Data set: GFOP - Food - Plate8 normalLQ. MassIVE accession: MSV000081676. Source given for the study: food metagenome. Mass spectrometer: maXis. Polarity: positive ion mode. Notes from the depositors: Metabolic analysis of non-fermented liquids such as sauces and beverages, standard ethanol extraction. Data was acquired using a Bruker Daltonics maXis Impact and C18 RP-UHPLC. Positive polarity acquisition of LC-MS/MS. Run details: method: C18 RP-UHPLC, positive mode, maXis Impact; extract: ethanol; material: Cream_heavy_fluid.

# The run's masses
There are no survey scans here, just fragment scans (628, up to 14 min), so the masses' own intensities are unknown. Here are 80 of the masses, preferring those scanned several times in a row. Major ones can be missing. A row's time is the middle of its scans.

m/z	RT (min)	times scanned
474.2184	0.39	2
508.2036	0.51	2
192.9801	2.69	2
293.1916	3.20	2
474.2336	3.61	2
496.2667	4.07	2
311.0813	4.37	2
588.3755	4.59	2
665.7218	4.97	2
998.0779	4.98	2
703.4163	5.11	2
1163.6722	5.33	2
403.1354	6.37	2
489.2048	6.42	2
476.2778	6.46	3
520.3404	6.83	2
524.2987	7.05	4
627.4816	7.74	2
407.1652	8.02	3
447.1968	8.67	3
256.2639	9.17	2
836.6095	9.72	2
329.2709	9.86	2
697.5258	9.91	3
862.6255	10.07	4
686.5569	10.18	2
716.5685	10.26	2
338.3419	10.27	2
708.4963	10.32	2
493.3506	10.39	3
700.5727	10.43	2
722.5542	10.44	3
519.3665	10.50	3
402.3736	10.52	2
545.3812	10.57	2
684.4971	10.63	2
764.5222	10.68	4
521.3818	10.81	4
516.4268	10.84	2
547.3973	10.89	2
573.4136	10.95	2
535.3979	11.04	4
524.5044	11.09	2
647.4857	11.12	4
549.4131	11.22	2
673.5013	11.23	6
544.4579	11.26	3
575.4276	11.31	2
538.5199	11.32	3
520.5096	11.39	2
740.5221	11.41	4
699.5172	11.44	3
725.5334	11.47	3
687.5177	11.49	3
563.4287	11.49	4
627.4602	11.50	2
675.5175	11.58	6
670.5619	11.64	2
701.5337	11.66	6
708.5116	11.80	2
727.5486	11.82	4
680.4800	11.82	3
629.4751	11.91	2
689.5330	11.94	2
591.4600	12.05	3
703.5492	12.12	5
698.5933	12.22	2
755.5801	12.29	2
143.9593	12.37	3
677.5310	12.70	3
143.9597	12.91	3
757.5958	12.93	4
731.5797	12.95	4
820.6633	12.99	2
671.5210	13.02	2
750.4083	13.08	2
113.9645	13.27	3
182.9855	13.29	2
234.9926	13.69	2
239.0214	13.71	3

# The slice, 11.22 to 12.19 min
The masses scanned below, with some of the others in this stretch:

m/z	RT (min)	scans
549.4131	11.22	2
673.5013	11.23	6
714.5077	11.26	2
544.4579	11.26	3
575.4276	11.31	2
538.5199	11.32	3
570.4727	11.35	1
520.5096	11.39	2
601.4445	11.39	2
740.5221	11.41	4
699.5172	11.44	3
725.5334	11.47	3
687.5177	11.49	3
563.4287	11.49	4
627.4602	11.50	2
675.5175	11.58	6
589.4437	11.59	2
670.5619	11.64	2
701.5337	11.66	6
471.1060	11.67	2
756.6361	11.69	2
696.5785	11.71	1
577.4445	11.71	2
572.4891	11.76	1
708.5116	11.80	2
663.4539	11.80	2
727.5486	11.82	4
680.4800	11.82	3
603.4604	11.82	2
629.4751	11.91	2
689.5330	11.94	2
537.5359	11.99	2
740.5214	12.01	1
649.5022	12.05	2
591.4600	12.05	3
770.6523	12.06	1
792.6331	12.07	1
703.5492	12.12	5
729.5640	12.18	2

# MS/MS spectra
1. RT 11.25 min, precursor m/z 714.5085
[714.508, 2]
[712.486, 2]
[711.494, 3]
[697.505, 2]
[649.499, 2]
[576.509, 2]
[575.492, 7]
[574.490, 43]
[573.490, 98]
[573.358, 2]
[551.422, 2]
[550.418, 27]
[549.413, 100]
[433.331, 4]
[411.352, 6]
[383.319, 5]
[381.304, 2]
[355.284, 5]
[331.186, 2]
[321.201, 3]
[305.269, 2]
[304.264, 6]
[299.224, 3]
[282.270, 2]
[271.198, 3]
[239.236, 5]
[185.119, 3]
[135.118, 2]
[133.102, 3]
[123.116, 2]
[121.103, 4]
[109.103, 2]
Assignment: Fragments are those of a phosphatidylethanolamine. Mass fits PE 34:3, C39H72NO8P, as [M+H]+. Sum composition; the individual chains are not resolved.

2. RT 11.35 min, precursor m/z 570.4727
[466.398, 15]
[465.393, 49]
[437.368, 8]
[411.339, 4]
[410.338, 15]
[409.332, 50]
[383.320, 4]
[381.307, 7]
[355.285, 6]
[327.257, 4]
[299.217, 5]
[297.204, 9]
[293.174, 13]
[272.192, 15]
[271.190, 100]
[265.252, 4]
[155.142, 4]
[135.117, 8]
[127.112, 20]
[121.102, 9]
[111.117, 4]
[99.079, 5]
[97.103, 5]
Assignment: [M+NH4]+ of TG 30:1, C33H60O6 (rule-based lipid annotation).

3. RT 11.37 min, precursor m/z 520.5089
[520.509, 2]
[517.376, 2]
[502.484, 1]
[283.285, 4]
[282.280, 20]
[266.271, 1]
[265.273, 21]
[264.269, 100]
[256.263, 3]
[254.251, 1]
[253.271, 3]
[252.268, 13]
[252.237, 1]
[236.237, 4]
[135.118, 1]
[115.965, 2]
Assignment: Fragments are those of a ceramide. Mass fits Cer 18:1;O2/16:0, C34H67NO3, as [M+H-H2O]+.

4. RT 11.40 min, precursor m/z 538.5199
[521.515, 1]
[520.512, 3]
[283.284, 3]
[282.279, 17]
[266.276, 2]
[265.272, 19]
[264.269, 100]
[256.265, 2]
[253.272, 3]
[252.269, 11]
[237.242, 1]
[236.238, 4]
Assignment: Elutes with scan 3, and together they fit one molecule, C34H67NO3, as [M+H-H2O]+ there and [M+H]+ here. The fragments point to ceramide: Cer 18:1;O2/16:0, C34H67NO3, [M+H]+.

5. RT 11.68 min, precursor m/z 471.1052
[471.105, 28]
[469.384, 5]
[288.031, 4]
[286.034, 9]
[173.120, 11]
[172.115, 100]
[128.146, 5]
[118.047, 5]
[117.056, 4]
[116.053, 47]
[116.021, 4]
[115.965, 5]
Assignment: Probably not a sample metabolite as such: aluminium adduct ion, AlC17H25O12Na+.

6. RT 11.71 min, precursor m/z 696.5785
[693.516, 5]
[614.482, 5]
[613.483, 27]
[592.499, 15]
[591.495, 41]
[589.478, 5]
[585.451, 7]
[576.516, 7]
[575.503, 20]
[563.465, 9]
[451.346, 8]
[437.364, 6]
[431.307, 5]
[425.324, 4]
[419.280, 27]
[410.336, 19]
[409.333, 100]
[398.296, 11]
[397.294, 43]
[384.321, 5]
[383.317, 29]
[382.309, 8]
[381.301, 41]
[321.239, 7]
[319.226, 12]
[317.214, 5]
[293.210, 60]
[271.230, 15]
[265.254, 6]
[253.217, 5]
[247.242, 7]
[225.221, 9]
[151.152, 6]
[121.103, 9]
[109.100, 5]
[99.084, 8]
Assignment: Tentative composition C41H78NO7+. Another ion of the same compound would help confirm this.

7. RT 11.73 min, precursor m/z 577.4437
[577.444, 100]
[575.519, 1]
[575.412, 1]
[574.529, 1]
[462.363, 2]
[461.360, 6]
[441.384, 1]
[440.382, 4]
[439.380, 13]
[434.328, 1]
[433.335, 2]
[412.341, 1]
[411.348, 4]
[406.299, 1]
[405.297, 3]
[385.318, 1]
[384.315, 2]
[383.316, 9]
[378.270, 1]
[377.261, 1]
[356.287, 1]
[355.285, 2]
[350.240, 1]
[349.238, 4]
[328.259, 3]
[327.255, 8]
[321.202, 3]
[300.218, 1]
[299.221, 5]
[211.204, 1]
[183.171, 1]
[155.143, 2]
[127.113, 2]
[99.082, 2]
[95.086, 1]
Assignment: Tentative composition C33H62NaO6+.

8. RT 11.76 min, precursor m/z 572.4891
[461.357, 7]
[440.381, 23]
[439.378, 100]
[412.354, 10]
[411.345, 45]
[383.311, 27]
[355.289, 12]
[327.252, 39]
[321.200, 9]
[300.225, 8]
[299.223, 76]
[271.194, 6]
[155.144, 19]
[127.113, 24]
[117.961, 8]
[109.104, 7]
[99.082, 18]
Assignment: Lipid: TG 30:0 (C33H62O6, [M+NH4]+). Sum composition; the individual chains are not resolved.

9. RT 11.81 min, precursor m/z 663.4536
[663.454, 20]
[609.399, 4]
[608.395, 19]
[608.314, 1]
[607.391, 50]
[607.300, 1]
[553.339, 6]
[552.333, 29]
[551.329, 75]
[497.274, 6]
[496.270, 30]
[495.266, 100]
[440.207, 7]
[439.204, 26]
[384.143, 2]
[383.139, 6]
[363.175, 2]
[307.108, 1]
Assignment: Tentative composition C42H64O4P+. Another ion of the same compound would help confirm this.

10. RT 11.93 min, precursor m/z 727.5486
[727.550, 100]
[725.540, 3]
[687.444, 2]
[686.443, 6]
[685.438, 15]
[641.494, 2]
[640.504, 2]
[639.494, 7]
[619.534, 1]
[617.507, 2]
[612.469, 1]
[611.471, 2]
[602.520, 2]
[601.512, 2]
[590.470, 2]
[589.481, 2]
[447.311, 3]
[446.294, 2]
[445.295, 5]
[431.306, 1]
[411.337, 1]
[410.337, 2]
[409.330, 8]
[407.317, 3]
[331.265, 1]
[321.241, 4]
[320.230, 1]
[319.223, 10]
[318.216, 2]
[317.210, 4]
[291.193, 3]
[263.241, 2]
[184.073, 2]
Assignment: Tentative composition C43H76NaO7+.

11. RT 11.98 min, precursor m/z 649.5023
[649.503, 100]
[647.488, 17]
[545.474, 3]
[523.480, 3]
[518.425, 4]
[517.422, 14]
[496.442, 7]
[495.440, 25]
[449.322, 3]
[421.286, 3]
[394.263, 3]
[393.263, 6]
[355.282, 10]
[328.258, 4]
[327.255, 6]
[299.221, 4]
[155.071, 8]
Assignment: Tentative composition C37H70NaO7+.

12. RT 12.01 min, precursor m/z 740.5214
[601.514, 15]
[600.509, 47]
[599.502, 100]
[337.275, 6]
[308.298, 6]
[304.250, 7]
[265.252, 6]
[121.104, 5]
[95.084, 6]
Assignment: Composition C41H75NO8P+; not identified further.

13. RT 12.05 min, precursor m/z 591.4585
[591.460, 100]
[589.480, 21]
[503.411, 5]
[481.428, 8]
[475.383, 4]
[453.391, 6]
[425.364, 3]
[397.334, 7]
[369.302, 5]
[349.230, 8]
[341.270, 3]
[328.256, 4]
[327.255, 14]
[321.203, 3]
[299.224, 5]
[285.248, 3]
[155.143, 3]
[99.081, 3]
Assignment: Composition C34H64NaO6+; not identified further. Likely class: Glycerolipids.

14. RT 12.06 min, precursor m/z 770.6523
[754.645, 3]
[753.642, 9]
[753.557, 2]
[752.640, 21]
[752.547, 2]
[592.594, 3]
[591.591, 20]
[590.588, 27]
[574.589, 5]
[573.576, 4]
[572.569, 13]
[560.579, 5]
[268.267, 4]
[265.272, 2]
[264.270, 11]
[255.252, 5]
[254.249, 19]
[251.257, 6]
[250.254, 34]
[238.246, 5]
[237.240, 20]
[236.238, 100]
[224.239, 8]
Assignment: Tentatively the lipid HexCer 39:1;O2 (C45H87NO8, [M+H]+).

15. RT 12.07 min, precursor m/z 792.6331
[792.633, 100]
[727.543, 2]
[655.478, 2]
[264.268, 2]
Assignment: Appears at about the same time as scan 14, and together they fit one molecule, C45H87NO8, as [M+H]+ there and [M+Na]+ here. The ion is then C45H87NNaO8+.

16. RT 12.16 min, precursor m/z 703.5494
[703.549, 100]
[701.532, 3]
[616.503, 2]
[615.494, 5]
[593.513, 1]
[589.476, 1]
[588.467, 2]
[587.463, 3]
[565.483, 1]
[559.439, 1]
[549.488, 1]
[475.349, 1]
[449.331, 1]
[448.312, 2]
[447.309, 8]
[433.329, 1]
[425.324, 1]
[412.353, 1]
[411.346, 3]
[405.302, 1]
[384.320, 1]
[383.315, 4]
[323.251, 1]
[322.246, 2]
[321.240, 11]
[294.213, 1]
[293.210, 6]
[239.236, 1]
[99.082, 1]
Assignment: Tentative composition C41H76NaO7+.

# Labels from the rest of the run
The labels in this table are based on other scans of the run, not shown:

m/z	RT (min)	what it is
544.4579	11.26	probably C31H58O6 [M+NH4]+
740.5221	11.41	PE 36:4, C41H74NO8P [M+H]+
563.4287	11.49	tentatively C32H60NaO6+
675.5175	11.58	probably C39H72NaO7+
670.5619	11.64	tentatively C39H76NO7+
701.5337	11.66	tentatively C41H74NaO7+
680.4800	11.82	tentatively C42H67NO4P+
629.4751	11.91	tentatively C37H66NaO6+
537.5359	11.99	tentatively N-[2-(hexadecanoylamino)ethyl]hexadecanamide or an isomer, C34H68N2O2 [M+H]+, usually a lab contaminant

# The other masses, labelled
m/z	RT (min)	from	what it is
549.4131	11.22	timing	probably [M+Na]+ of the molecule that gives 544.4579 (C31H58O6)
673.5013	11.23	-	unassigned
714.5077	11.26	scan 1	PE 34:3, C39H72NO8P [M+H]+
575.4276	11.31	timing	probably [M+Na]+ of the molecule that gives 570.4727 (TG 30:1)
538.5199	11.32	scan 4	Cer 18:1;O2/16:0, C34H67NO3 [M+H]+
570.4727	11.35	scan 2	TG 30:1, C33H60O6 [M+NH4]+
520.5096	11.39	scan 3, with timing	probably [M+H-H2O]+ of the molecule that gives 538.5199 (Cer 18:1;O2/16:0)
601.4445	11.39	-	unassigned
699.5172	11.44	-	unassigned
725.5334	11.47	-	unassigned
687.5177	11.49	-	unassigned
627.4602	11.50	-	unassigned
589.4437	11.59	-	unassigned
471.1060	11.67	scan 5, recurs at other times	probably an aluminium adduct ion (perhaps background, or a peak's tail)
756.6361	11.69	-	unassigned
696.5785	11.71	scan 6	tentatively C41H78NO7+
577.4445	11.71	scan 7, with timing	probably [M+Na]+ of the molecule that gives 572.4891 (TG 30:0)
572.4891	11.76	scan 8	TG 30:0, C33H62O6 [M+NH4]+
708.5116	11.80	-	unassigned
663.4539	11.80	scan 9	tentatively C42H64O4P+
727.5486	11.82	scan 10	tentatively C43H76NaO7+
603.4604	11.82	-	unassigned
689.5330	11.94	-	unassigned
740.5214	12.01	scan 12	probably C41H75NO8P+
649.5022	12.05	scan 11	tentatively C37H70NaO7+
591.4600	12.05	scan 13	C34H64NaO6+
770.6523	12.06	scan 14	tentatively HexCer 39:1;O2, C45H87NO8 [M+H]+
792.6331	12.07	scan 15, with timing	probably [M+Na]+ of the molecule that gives 770.6523 (tentatively HexCer 39:1;O2)
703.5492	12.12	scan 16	tentatively C41H76NaO7+
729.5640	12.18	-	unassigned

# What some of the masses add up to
- At 11.26 min, 2 masses probably come from one molecule, C31H58O6: 544.4579 [M+NH4]+ and 549.4131 [M+Na]+.
- At 11.32 min, 2 masses probably come from one molecule, Cer 18:1;O2/16:0 (C34H67NO3): 538.5199 [M+H]+ and 520.5096 [M+H-H2O]+.
- At 11.35 min, 2 masses probably come from one molecule, TG 30:1 (C33H60O6): 570.4727 [M+NH4]+ and 575.4276 [M+Na]+.
- At 11.76 min, 2 masses probably come from one molecule, TG 30:0 (C33H62O6): 572.4891 [M+NH4]+ and 577.4445 [M+Na]+.
- At 12.06 min, 2 masses probably come from one molecule, tentatively HexCer 39:1;O2 (C45H87NO8): 770.6523 [M+H]+ and 792.6331 [M+Na]+.